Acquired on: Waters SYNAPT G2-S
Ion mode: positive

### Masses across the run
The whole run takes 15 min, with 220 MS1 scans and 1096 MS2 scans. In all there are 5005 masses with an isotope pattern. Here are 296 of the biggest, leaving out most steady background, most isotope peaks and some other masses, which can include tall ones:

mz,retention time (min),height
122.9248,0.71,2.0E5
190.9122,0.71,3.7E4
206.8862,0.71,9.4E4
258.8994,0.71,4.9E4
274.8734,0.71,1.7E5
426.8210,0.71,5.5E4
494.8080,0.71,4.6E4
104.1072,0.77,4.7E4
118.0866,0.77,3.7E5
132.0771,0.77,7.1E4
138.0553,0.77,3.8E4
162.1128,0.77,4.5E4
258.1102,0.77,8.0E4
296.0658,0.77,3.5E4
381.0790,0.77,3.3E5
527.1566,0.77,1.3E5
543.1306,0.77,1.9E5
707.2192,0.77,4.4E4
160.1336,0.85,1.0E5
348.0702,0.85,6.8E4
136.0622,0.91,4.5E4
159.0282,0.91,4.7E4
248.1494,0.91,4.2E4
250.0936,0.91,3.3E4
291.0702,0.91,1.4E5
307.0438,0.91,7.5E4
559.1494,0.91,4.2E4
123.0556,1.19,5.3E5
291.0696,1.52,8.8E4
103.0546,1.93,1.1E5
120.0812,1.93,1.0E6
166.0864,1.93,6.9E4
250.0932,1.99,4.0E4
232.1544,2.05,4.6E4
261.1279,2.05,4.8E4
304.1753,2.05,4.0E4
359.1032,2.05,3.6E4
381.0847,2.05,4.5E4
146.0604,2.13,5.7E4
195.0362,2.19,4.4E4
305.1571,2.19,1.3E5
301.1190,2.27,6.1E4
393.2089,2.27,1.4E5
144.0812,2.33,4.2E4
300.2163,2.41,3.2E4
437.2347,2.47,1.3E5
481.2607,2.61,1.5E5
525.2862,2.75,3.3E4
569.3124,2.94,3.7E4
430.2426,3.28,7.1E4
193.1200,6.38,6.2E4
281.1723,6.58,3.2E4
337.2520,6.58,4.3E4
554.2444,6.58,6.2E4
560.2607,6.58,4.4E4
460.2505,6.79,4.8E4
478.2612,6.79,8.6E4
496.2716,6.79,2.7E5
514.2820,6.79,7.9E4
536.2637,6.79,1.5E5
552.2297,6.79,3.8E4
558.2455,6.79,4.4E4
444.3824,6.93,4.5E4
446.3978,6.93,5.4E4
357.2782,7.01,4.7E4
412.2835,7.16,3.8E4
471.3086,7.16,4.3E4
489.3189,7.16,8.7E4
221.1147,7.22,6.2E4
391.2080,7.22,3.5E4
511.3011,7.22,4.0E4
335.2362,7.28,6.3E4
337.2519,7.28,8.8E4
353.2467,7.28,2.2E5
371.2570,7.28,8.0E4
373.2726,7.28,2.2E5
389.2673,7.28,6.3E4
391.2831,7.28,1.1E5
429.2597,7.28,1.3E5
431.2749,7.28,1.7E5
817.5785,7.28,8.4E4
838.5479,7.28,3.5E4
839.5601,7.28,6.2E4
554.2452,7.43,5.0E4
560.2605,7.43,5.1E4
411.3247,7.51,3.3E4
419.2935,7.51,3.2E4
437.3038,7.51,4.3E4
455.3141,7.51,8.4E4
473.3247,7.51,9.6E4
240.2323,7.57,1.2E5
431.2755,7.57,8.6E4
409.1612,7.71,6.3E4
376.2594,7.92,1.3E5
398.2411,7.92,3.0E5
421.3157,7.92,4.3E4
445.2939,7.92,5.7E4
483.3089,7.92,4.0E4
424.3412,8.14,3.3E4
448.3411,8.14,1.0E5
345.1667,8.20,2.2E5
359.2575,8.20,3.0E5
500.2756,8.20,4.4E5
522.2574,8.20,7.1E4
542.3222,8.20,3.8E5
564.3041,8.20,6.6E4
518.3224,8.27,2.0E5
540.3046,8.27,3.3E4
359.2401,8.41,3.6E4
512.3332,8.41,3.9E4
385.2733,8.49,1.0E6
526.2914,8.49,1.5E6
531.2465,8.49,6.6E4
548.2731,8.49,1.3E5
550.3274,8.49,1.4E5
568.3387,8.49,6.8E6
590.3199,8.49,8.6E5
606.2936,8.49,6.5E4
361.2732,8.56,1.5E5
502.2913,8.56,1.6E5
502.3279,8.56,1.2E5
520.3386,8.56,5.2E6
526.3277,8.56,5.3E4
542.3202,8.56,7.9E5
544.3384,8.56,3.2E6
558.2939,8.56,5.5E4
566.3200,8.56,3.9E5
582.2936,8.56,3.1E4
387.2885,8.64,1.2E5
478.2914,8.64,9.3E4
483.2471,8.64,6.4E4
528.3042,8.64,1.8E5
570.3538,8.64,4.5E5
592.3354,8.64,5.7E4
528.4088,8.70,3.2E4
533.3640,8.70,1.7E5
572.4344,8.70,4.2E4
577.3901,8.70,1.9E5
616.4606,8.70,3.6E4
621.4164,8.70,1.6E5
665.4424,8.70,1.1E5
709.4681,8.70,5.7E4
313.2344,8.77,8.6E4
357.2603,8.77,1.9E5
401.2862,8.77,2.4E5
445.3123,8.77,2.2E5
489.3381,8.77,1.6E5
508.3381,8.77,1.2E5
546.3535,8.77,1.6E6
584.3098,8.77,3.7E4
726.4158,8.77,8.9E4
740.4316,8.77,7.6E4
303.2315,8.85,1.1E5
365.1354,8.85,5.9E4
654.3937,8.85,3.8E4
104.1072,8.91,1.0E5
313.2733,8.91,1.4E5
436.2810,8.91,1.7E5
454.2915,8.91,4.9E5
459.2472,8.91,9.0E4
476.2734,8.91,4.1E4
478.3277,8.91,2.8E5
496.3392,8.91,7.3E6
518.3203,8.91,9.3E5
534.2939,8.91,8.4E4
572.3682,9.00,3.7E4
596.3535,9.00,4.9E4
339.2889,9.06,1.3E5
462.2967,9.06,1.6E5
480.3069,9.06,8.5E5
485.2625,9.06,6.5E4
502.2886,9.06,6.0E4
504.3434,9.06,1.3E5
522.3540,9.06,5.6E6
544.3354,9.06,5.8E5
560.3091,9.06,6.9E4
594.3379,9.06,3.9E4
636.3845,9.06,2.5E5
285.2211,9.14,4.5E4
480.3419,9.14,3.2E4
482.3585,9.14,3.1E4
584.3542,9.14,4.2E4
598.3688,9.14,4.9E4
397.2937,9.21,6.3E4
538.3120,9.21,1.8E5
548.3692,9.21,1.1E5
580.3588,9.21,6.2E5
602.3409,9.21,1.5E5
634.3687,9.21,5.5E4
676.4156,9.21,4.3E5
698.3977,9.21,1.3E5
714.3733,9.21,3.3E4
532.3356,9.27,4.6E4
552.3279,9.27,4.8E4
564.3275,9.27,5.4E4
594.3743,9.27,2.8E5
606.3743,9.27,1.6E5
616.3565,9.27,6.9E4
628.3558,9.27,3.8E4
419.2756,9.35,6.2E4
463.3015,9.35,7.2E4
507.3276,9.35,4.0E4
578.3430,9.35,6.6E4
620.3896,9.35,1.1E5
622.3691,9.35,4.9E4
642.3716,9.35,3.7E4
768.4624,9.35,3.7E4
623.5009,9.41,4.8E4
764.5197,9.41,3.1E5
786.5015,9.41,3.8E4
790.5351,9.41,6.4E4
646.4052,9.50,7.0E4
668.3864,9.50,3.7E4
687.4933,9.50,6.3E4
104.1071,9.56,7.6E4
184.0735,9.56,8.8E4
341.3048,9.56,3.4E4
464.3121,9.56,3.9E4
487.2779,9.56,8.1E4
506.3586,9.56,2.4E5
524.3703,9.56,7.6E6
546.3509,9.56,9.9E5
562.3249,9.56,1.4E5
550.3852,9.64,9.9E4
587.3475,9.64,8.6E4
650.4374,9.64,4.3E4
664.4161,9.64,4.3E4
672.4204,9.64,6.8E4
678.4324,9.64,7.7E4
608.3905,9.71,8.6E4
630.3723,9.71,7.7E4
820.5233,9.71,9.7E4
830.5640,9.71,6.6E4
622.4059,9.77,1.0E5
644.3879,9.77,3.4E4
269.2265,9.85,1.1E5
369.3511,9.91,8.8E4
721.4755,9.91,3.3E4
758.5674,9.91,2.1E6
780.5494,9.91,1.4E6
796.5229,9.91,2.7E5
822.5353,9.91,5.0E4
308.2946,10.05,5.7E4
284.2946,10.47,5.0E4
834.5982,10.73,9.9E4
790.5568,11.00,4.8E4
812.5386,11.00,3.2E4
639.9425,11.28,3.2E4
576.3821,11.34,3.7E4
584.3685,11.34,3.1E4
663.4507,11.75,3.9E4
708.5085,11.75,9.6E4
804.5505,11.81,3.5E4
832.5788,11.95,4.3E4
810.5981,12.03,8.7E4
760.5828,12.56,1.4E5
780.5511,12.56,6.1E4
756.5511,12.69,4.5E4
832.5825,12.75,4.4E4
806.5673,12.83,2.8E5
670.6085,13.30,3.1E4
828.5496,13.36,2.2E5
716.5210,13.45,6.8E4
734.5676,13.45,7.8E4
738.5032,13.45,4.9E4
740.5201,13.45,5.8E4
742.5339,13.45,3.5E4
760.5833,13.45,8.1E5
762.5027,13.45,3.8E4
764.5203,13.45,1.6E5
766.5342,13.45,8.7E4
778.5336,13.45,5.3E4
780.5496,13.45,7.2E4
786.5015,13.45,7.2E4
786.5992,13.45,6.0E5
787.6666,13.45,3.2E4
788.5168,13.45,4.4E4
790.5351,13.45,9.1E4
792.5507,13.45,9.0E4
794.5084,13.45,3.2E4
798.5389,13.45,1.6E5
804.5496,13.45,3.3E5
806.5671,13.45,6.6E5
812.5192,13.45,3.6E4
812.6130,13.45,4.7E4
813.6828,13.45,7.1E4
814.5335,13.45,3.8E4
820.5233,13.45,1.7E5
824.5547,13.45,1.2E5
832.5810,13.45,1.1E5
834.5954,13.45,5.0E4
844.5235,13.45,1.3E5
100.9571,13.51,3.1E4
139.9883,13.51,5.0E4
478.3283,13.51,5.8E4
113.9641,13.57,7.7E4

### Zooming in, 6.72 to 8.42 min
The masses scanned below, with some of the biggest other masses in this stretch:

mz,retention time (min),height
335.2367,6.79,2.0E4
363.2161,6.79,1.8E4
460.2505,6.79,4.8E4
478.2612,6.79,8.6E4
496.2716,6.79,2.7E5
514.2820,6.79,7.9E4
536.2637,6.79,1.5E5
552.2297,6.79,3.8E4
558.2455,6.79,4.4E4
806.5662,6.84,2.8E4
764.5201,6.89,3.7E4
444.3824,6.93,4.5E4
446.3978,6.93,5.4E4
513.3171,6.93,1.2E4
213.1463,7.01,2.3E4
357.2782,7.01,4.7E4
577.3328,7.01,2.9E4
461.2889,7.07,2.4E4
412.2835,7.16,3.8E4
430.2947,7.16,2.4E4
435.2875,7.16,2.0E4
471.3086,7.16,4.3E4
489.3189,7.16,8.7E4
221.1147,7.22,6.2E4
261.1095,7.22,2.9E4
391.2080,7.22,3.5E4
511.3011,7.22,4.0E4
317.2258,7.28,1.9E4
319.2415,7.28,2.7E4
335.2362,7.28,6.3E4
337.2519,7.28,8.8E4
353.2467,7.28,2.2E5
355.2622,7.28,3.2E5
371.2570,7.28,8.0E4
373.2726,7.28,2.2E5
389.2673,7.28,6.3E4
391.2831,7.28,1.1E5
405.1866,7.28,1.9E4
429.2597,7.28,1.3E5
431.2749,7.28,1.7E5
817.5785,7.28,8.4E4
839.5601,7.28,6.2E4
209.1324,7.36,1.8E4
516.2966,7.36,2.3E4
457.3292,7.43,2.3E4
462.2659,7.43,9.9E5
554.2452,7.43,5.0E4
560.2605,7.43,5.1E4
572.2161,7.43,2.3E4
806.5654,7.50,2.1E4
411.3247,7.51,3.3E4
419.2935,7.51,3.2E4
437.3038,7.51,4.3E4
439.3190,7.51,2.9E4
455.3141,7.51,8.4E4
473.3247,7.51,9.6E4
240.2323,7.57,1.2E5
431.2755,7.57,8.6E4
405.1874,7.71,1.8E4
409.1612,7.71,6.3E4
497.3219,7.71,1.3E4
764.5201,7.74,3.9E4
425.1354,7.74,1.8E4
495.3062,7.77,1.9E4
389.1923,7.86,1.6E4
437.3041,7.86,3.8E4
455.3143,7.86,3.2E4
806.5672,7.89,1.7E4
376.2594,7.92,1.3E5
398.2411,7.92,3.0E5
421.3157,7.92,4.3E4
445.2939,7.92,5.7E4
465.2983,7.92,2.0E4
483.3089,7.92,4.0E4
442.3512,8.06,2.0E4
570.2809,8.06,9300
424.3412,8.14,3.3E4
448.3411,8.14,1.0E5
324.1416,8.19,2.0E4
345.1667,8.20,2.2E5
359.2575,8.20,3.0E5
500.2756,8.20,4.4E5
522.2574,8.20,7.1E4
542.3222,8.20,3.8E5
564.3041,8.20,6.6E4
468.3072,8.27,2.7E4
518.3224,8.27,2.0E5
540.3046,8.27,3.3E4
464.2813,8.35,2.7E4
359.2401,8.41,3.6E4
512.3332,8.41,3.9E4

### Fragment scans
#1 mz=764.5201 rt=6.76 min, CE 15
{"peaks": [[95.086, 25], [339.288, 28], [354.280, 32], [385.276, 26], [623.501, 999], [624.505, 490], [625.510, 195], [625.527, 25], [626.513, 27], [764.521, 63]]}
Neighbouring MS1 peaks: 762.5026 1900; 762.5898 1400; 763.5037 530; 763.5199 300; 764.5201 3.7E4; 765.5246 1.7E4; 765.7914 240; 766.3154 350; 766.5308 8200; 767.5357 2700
PE 38:6, C43H74NO8P, [M+H]+; phosphatidylethanolamine by its class-specific fragments.

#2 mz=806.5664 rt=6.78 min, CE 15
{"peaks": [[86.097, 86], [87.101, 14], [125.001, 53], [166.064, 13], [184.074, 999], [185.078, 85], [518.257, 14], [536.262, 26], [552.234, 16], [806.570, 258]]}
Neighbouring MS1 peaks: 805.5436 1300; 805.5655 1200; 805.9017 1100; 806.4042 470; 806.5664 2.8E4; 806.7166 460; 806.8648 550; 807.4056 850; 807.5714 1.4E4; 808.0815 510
phosphatidylcholine; PC 38:6; C46H80NO8P; [M+H]+. Sum composition; the individual chains are not resolved.
Annotated peaks: 806.570: C46H81NO8P+ precursor; 184.074: C5H15NO4P+; 125.001: C2H6O4P+; 86.097: C5H12N+

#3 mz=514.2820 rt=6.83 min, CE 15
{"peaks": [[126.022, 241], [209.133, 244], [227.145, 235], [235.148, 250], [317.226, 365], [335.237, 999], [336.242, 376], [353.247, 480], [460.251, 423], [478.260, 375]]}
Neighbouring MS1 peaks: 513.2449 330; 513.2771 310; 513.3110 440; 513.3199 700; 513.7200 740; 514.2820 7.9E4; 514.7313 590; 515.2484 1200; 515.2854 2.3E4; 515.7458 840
Tentatively 7-oxo-taurodeoxycholate, CC(CCC(=O)NCCS(=O)(=O)O)C1CCC2C3C(=O)CC4CC(O)CCC4(C)C3CC(O)C12C (C26H43NO7S, [M+H]+). Estimated probability 0.68. Class: Steroids and steroid derivatives.
Annotated peaks: 478.260: C26H40NO5S+; 460.251: C26H38NO4S+; 353.247: C24H33O2+; 335.237: C24H31O+; 317.226: C24H29+; 235.148: C18H19+; 227.145: C16H19O+; 209.133: C16H17+; 126.022: C2H8NO3S+
Possible structures for C26H43NO7S [M+H]+ (probability): 7-oxo-taurodeoxycholate, CC(CCC(=O)NCCS(=O)(=O)O)C1CCC2C3C(=O)CC4CC(O)CCC4(C)C3CC(O)C12C, p=0.68; none of these, p=0.32

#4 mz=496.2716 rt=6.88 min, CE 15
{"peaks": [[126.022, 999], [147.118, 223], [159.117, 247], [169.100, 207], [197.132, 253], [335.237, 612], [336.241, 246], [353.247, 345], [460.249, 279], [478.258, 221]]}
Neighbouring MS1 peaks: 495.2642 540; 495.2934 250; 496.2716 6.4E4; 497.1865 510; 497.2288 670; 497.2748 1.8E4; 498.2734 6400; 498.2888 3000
Comes out with scan 3, and together they fit one molecule, C26H43NO7S, as [M+H]+ there and [M+H-H2O]+ here. The ion is then C26H42NO6S+.
Annotated peaks: 353.247: C24H33O2+; 335.237: C24H31O+; 197.132: C15H17+; 159.117: C12H15+; 147.118: C11H15+; 126.022: C2H8NO3S+

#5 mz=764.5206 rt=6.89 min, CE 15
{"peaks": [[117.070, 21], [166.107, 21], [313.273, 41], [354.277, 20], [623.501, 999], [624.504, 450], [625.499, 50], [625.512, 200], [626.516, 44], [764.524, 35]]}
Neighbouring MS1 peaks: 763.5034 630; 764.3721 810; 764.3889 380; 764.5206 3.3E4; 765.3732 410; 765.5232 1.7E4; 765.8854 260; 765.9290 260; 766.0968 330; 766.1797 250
Lipid: PE 38:6 (C43H74NO8P, [M+H]+). Sum composition; the individual chains are not resolved.
Annotated peaks: 764.524: C43H75NO8P+ precursor; 625.499: C37H70O5P+; 313.273: C19H37O3+

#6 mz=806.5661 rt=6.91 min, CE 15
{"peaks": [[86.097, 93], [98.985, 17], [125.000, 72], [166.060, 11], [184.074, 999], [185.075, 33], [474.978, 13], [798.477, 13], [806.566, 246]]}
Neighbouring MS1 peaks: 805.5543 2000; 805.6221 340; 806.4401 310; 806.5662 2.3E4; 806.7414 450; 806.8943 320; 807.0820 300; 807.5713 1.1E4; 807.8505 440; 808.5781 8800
Fragments are those of a phosphatidylcholine. Mass fits PC 38:6, C46H80NO8P, as [M+H]+. Sum composition; the individual chains are not resolved.
Annotated peaks: 806.566: C46H81NO8P+ precursor; 184.074: C5H15NO4P+; 125.000: C2H6O4P+; 86.097: C5H12N+

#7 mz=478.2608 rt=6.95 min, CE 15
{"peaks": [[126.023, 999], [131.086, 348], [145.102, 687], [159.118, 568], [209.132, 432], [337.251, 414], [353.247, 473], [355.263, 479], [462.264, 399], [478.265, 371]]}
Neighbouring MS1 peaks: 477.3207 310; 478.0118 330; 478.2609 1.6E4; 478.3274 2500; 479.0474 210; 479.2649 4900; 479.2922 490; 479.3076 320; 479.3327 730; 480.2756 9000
Elutes with scan 3, and the two masses fit one molecule, C26H43NO7S, as [M+H]+ there and [M+H-2H2O]+ here. So this ion is probably C26H40NO5S+.
Annotated peaks: 478.265: C26H40NO5S+ precursor; 355.263: C24H35O2+; 353.247: C24H33O2+; 209.132: C16H17+; 159.118: C12H15+; 145.102: C11H13+; 131.086: C10H11+; 126.023: C2H8NO3S+

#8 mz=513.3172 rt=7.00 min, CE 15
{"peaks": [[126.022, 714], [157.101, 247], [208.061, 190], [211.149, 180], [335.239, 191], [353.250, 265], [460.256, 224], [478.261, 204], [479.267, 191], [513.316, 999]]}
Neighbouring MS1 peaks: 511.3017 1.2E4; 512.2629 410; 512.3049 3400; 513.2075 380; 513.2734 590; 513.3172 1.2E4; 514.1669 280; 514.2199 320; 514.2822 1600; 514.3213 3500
No annotation.

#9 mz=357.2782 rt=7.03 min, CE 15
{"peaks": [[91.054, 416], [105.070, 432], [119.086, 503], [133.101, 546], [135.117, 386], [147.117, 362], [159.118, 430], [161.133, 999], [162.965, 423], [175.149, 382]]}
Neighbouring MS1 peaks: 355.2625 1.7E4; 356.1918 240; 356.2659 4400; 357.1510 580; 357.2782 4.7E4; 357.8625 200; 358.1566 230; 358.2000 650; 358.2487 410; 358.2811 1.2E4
The ion is C24H37O2+. Estimated probability 0.98.
Annotated peaks: 175.149: C13H19+; 161.133: C12H17+; 159.118: C12H15+; 147.117: C11H15+; 135.117: C10H15+; 133.101: C10H13+; 119.086: C9H11+; 105.070: C8H9+; 91.054: C7H7+

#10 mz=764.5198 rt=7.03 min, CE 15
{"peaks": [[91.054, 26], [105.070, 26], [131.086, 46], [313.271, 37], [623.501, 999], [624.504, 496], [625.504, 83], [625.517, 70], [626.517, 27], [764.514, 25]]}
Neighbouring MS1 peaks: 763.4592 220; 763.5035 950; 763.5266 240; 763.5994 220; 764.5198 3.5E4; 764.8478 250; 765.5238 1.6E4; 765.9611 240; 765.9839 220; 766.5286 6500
[M+H]+ of PE 38:6, C43H74NO8P (rule-based lipid annotation).
Annotated peaks: 625.517: C41H69O4+; 131.086: C10H11+

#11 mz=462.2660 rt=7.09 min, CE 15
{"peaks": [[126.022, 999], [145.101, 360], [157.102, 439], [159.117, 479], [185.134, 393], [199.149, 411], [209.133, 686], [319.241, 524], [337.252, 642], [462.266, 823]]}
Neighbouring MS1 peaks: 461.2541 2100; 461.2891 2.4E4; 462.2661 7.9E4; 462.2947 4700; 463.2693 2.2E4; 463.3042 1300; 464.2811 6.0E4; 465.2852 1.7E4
Ion formula probably C26H40NO4S+. Estimated probability 0.64.
Annotated peaks: 462.266: C26H40NO4S+ precursor; 337.252: C24H33O+; 319.241: C24H31+; 209.133: C16H17+; 199.149: C15H19+; 185.134: C14H17+; 159.117: C12H15+; 157.102: C12H13+; 145.101: C11H13+; 126.022: C2H8NO3S+

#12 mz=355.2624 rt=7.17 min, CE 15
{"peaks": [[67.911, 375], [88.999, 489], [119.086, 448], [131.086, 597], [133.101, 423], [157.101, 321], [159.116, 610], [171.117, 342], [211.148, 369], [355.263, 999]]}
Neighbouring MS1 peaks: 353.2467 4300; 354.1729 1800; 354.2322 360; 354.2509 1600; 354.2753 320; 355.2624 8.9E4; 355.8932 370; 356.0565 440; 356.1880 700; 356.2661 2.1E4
The ion is C24H35O2+. Estimated probability 1.00.
Annotated peaks: 355.263: C24H35O2+ precursor; 211.148: C16H19+; 171.117: C13H15+; 159.116: C12H15+; 157.101: C12H13+; 133.101: C10H13+; 131.086: C10H11+; 119.086: C9H11+
Possible structures for C24H38O4 [M+H-2H2O]+ (probability): Apocholic acid, CC(CCC(=O)O)C1CCC2=C3CCC4CC(O)CCC4(C)C3CC(O)C21C, p=0.15; 7alpha-hydroxy-3-oxo-5beta-cholan-24-oate, CC(CCC(=O)O)C1CCC2C3C(O)CC4CC(=O)CCC4(C)C3CCC12C, p=0.10; none of these, p=0.75

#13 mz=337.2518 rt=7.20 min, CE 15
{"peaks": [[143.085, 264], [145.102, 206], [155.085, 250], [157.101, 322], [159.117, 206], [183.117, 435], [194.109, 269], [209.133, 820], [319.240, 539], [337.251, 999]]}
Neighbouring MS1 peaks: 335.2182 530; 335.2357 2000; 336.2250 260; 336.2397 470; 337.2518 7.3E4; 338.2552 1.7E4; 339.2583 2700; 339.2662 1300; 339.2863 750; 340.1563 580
The ion is C24H33O+. This ion alone may not settle the call. Estimated probability 0.98.
Annotated peaks: 337.251: C24H33O+ precursor; 209.133: C16H17+; 194.109: C15H14+•; 183.117: C14H15+; 159.117: C12H15+; 157.101: C12H13+; 145.102: C11H13+; 143.085: C11H11+

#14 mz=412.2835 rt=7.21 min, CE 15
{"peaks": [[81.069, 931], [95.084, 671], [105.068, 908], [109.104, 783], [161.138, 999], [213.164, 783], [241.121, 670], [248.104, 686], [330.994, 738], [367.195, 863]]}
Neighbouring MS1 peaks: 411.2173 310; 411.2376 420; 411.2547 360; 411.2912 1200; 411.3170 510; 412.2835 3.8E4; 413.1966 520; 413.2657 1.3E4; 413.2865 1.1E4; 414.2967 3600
Ion formula probably C26H38NO3+. This spectrum alone may not be enough to confirm it. Some main peaks are unassigned, so the spectrum may be mixed.

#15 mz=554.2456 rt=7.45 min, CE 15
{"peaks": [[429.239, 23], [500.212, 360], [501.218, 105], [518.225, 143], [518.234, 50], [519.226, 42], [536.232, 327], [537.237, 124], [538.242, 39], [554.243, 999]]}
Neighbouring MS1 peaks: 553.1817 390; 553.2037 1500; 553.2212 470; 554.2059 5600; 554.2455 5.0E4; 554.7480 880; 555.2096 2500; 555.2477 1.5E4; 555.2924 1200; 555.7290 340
C27H34FN7O3P+ fits the precursor's mass; [M+H]+ of C27H33FN7O3P. Structure not assigned.

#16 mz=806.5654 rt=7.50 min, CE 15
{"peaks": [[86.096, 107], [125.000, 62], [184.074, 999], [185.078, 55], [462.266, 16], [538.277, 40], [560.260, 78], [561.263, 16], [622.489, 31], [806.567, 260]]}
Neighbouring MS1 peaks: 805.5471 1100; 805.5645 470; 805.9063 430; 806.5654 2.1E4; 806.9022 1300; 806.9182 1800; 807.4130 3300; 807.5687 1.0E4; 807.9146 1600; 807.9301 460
Fragments are those of a phosphatidylcholine. Mass fits PC 38:6, C46H80NO8P, as [M+H]+. Sum composition; the individual chains are not resolved.
Annotated peaks: 806.567: C46H81NO8P+ precursor; 184.074: C5H15NO4P+; 125.000: C2H6O4P+; 86.096: C5H12N+

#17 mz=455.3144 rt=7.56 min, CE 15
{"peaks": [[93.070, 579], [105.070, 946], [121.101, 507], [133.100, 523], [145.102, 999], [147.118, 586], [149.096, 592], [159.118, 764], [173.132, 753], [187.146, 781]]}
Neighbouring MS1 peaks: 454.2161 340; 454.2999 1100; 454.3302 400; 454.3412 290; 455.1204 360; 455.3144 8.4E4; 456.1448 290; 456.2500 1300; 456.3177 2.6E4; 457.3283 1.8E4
The ion is C29H43O4+. Estimated probability 0.92.
Annotated peaks: 173.132: C13H17+; 159.118: C12H15+; 149.096: C10H13O+; 147.118: C11H15+; 145.102: C11H13+; 121.101: C9H13+; 105.070: C8H9+; 93.070: C7H9+

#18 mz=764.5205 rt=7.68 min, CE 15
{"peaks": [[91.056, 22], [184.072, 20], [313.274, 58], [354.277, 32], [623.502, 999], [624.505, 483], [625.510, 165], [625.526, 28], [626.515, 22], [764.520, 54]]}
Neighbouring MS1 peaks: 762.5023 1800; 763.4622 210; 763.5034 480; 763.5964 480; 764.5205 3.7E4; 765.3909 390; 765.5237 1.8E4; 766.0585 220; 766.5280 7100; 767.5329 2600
Fragments are those of a phosphatidylethanolamine. Mass fits PE 38:6, C43H74NO8P, as [M+H]+.
Annotated peaks: 764.520: C43H75NO8P+ precursor; 313.274: C19H37O3+

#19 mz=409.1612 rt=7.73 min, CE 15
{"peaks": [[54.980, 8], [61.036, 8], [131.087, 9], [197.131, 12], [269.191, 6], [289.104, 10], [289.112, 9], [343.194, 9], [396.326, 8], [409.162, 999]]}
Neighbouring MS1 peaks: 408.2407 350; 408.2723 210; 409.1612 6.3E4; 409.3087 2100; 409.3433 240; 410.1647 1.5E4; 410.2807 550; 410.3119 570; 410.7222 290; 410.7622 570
Ion formula probably C22H26NaO6+.

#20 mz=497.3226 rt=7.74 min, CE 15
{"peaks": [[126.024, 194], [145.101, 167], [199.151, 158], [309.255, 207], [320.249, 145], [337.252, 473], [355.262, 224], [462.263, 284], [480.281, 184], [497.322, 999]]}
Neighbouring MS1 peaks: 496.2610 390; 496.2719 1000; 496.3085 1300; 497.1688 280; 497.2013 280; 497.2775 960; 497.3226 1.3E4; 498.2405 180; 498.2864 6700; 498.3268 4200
Unassigned.

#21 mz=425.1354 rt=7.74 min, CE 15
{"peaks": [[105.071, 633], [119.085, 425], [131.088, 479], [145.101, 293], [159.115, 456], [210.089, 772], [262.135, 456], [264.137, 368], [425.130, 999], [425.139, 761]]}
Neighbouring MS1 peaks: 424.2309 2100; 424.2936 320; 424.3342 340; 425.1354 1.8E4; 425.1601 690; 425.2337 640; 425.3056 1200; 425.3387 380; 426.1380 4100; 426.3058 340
No confident match or formula.

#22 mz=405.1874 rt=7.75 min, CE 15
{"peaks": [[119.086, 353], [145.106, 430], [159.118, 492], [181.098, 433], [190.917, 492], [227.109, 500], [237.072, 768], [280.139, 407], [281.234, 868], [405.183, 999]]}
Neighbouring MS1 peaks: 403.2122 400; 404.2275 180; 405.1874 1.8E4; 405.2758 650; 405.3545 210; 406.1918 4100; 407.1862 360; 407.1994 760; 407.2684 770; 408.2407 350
No confident match or formula.

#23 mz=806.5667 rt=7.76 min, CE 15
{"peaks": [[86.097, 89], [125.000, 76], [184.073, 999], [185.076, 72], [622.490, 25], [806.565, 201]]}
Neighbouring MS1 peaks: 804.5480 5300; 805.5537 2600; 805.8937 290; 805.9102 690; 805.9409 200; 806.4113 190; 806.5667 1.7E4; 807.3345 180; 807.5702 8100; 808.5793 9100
Fragments are those of a phosphatidylcholine. Mass fits PC 38:6, C46H80NO8P, as [M+H]+. Only the total of carbons and double bonds is known.
Annotated peaks: 806.565: C46H81NO8P+ precursor; 184.073: C5H15NO4P+; 125.000: C2H6O4P+; 86.097: C5H12N+

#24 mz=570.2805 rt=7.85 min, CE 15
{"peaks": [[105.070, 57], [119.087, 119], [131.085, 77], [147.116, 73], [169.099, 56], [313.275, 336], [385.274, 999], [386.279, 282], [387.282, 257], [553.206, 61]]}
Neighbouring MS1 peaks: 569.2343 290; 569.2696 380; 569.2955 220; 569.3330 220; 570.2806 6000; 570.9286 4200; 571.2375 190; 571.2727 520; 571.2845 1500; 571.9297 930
Ion formula probably C28H45NO9P+. Estimated probability 0.80. The spectrum may be mixed.
Annotated peaks: 313.275: C19H37O3+; 169.099: C6H18O3P+; 131.085: C10H11+; 119.087: C9H11+; 105.070: C8H9+

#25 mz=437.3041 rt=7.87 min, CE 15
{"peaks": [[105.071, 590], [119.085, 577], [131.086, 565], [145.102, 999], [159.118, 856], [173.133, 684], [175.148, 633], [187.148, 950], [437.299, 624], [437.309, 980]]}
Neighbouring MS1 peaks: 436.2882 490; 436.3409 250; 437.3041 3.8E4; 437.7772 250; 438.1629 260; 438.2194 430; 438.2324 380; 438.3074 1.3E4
Ion formula probably C29H41O3+. Estimated probability 0.86.
Annotated peaks: 437.309: C29H41O3+ precursor; 187.148: C14H19+; 175.148: C13H19+; 173.133: C13H17+; 159.118: C12H15+; 145.102: C11H13+; 131.086: C10H11+; 119.085: C9H11+; 105.071: C8H9+

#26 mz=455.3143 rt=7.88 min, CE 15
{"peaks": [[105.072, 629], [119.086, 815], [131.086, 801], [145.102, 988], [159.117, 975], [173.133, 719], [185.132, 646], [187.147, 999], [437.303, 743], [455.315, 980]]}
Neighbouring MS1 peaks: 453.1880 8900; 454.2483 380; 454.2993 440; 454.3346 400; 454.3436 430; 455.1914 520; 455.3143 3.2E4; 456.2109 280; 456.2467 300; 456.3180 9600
The ion is C29H43O4+. Estimated probability 0.99.
Annotated peaks: 455.315: C29H43O4+ precursor; 187.147: C14H19+; 185.132: C14H17+; 173.133: C13H17+; 159.117: C12H15+; 145.102: C11H13+; 131.086: C10H11+; 119.086: C9H11+

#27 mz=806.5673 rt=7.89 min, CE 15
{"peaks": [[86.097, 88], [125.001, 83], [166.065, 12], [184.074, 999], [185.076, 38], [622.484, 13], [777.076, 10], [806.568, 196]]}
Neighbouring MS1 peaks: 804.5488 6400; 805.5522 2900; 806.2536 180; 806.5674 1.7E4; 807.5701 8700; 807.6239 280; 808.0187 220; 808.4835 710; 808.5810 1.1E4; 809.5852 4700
Fragments are those of a phosphatidylcholine. Mass fits PC 38:6, C46H80NO8P, as [M+H]+.
Annotated peaks: 806.568: C46H81NO8P+ precursor; 184.074: C5H15NO4P+; 125.001: C2H6O4P+; 86.097: C5H12N+

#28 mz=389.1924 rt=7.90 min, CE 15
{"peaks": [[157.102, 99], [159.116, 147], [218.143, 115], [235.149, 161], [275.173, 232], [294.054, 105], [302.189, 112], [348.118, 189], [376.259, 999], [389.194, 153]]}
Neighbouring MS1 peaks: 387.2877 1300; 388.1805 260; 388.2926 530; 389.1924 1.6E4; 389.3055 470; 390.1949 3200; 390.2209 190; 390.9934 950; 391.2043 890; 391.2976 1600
Ion formula probably C20H30NaO6+. Some main peaks are unassigned, so the spectrum may be mixed.

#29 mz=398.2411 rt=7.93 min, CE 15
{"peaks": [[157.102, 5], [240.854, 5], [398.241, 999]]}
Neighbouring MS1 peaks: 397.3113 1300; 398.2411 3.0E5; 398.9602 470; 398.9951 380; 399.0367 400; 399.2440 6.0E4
Tentatively CC(C)(C)C(=O)Nc1cc(NC(=O)C(C)(C)C)cc(NC(=O)C(C)(C)C)c1 (C21H33N3O3, [M+Na]+). This ion alone may not settle the call. Estimated probability 0.62.
Annotated peaks: 398.241: C21H33N3NaO3+ precursor; 157.102: C12H13+

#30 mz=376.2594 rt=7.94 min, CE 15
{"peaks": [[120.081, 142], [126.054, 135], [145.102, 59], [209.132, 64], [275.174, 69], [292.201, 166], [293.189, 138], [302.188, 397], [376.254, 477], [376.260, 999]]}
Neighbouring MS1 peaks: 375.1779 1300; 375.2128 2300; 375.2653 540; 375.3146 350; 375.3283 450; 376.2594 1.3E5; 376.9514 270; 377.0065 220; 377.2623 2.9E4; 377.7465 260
Appears at about the same time as scan 29, and the two masses fit one molecule, C21H33N3O3, as [M+Na]+ there and [M+H]+ here. Tentatively CC(C)(C)C(=O)Nc1cc(NC(=O)C(C)(C)C)cc(NC(=O)C(C)(C)C)c1 (C21H33N3O3, [M+H]+). Estimated probability 0.65. Class: Benzene and substituted derivatives. A better scan would help confirm this.
Annotated peaks: 376.260: C21H34N3O3+ precursor; 302.188: C17H24N3O2+; 292.201: C16H26N3O2+; 145.102: C11H13+; 126.054: C6H8NO2+; 120.081: C8H10N+
Possible structures for C21H33N3O3 [M+H]+ (probability): CC(C)(C)C(=O)Nc1cc(NC(=O)C(C)(C)C)cc(NC(=O)C(C)(C)C)c1, p=0.65; none of these, p=0.35

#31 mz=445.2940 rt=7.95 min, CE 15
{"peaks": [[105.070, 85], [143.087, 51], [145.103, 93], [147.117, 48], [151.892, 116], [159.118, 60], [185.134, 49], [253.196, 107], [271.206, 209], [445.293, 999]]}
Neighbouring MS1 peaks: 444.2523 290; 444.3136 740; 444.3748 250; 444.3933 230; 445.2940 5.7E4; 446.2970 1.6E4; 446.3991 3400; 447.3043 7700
Ion formula probably C27H41O5+. Estimated probability 0.79.
Annotated peaks: 445.293: C27H41O5+ precursor; 271.206: C19H27O+; 253.196: C19H25+; 185.134: C14H17+; 147.117: C11H15+; 143.087: C11H11+; 105.070: C8H9+

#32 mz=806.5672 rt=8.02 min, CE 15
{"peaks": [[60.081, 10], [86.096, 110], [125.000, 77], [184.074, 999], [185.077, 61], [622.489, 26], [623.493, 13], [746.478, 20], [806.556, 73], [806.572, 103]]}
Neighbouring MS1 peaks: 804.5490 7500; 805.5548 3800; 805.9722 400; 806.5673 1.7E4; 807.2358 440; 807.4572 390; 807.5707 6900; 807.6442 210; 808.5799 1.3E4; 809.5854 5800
PC 38:6, C46H80NO8P, [M+H]+; phosphatidylcholine by its class-specific fragments.
Annotated peaks: 806.572: C46H81NO8P+ precursor; 184.074: C5H15NO4P+; 125.000: C2H6O4P+; 86.096: C5H12N+

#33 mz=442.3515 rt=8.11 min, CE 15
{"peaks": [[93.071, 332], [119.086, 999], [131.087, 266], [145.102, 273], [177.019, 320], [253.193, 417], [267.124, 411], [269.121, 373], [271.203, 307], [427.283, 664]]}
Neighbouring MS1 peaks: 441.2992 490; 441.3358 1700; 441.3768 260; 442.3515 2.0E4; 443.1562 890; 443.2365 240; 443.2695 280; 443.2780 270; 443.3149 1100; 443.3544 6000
Ion formula probably C25H48NO5+. A better scan would help confirm this. Some main peaks are unassigned, so the spectrum may be mixed.

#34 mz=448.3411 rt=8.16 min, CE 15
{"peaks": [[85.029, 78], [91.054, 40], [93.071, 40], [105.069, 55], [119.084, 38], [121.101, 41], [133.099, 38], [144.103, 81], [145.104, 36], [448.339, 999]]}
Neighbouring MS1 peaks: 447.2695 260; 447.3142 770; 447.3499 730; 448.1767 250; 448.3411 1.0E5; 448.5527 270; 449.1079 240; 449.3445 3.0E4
Formula candidates: C27H46NO4+, score 0.66. The first would be C27H45NO4 as [M+H]+. If C27H46NO4+: assigned product ions: 144.103 C7H14NO2+, 121.101 C9H13+, 105.069 C8H9+, 93.071 C7H9+, 91.054 C7H7+, 85.029 C4H5O2+.

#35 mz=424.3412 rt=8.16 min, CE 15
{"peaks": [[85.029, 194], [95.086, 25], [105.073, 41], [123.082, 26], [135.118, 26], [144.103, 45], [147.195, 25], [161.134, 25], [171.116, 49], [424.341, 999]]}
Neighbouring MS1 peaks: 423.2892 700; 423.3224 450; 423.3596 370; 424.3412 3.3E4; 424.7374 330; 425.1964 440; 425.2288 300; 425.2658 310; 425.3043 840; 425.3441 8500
Ion formula probably C25H46NO4+. A better scan would help confirm this.

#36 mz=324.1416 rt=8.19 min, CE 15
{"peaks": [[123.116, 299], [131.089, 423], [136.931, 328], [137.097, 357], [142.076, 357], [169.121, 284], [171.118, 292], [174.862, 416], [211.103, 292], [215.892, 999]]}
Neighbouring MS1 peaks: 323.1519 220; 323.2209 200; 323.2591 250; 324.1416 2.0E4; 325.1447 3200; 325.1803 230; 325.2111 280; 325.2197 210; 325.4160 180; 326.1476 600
Not annotated.

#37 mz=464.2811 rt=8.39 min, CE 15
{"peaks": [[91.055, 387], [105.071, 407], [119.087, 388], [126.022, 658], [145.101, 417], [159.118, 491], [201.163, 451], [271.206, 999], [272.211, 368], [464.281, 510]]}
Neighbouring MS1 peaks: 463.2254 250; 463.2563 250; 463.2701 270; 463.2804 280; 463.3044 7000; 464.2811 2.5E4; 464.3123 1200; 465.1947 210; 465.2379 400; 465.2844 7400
The ion is C26H42NO4S+. Estimated probability 0.96.
Annotated peaks: 464.281: C26H42NO4S+ precursor; 271.206: C19H27O+; 159.118: C12H15+; 145.101: C11H13+; 126.022: C2H8NO3S+; 119.087: C9H11+; 105.071: C8H9+; 91.055: C7H7+
Possible structures (probability): CC(CCC(=O)NCCS(=O)(=O)O)C1CCC2C3CCC4CC(=O)CCC4(C)C3CCC12C as [M+H-H2O]+ (in silico), p=0.07; Taurodeoxycholic acid, CC(CCC(=O)NCCS(=O)(=O)O)C1CCC2C3CCC4CC(O)CCC4(C)C3CC(O)C12C as [M+H-2H2O]+, p=0.04; none of these, p=0.89

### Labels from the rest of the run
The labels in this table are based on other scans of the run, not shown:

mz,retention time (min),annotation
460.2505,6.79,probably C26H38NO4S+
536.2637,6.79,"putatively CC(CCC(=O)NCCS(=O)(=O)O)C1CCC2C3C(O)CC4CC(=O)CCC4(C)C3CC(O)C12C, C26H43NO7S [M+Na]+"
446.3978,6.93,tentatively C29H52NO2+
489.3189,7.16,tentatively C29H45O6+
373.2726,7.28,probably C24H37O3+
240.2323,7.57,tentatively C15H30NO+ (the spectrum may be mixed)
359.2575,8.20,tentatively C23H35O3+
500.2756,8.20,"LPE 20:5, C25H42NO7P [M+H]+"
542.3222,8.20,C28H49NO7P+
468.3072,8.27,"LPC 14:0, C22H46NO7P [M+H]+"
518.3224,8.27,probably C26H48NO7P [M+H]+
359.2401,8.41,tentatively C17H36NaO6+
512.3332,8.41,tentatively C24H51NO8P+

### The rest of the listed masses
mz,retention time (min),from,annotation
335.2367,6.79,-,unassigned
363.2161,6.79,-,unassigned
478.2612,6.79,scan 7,C26H40NO5S+
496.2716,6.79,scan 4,C26H42NO6S+
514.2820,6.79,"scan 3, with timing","tentatively 7-oxo-taurodeoxycholate, C26H43NO7S [M+H]+, though it may just be [M+H]+ of the molecule that gives 536.2637 (C26H43NO7S)"
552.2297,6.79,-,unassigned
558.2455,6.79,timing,probably [M+2Na-H]+ of the molecule that gives 536.2637 (C26H43NO7S)
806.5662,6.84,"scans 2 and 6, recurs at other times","PC 38:6, C46H80NO8P [M+H]+ (perhaps background, or a peak's tail)"
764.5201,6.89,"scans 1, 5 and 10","PE 38:6, C43H74NO8P [M+H]+"
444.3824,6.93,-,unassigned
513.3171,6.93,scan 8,unassigned
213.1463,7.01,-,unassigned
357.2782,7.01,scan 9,C24H37O2+
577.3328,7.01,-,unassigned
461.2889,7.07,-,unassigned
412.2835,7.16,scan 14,tentatively C26H38NO3+ (the spectrum may be mixed)
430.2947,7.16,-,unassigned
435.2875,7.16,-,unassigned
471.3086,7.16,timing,probably [M+H-H2O]+ of the molecule that gives 489.3189 (tentatively C29H44O6)
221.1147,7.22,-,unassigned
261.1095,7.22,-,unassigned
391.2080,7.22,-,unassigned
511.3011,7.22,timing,probably [M+Na]+ of the molecule that gives 489.3189 (tentatively C29H44O6)
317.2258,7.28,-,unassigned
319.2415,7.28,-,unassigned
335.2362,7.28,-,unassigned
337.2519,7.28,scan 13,probably C24H33O+
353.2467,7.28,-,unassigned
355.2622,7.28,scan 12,C24H35O2+
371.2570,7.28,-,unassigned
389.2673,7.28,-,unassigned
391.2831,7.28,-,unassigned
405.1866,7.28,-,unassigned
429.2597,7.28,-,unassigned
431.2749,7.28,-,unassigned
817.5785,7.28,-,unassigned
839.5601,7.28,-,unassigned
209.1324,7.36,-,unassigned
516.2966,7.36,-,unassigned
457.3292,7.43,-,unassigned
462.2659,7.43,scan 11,tentatively C26H40NO4S+
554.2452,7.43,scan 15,probably C27H33FN7O3P [M+H]+
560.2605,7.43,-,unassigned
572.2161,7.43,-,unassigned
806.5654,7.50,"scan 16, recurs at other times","PC 38:6, C46H80NO8P [M+H]+ (perhaps background, or a peak's tail)"
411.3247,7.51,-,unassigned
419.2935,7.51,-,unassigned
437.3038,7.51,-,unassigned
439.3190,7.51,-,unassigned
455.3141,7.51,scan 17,C29H43O4+
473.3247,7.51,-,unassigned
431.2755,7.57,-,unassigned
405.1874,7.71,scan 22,unassigned
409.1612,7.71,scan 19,tentatively C22H26NaO6+
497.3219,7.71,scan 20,unassigned
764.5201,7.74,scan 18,"PE 38:6, C43H74NO8P [M+H]+"
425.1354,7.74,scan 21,unassigned
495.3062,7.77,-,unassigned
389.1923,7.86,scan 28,tentatively C20H30NaO6+ (the spectrum may be mixed)
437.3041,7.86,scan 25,tentatively C29H41O3+
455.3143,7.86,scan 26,C29H43O4+
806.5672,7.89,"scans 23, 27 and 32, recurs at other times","PC 38:6, C46H80NO8P [M+H]+ (perhaps background, or a peak's tail)"
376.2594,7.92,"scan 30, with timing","probably [M+H]+ of the molecule that gives 398.2411 (C21H33N3O3), usually a lab contaminant"
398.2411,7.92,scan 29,"tentatively CC(C)(C)C(=O)Nc1cc(NC(=O)C(C)(C)C)cc(NC(=O)C(C)(C)C)c1, C21H33N3O3 [M+Na]+, usually a lab contaminant"
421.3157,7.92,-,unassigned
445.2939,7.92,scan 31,tentatively C27H41O5+
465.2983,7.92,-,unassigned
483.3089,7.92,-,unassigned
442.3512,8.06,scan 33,tentatively C25H48NO5+ (the spectrum may be mixed)
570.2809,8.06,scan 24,tentatively C28H45NO9P+ (the spectrum may be mixed)
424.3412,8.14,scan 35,tentatively C25H46NO4+
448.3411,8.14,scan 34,unassigned
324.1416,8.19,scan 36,unassigned
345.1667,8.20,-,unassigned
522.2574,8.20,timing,probably [M+Na]+ of the molecule that gives 500.2756 (LPE 20:5)
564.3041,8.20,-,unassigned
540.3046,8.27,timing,probably [M+Na]+ of the molecule that gives 518.3224 (C26H48NO7P)
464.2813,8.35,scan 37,C26H42NO4S+

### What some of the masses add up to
- At 6.79 min, 2 masses probably come from one molecule, putatively CC(CCC(=O)NCCS(=O)(=O)O)C1CCC2C3C(O)CC4CC(=O)CCC4(C)C3CC(O)C12C (C26H43NO7S): 536.2637 [M+Na]+ and 558.2455 [M+2Na-H]+.
- At 7.16 min, 3 masses probably come from one molecule, C29H44O6: 489.3189 [M+H]+, 511.3011 [M+Na]+ and 471.3086 [M+H-H2O]+.
- At 7.92 min, 2 masses probably come from one molecule, tentatively CC(C)(C)C(=O)Nc1cc(NC(=O)C(C)(C)C)cc(NC(=O)C(C)(C)C)c1 (C21H33N3O3), usually a lab contaminant: 398.2411 [M+Na]+ and 376.2594 [M+H]+.
- At 8.20 min, 2 masses probably come from one molecule, LPE 20:5 (C25H42NO7P): 500.2756 [M+H]+ and 522.2574 [M+Na]+.
- At 8.27 min, 2 masses probably come from one molecule, C26H48NO7P: 518.3224 [M+H]+ and 540.3046 [M+Na]+.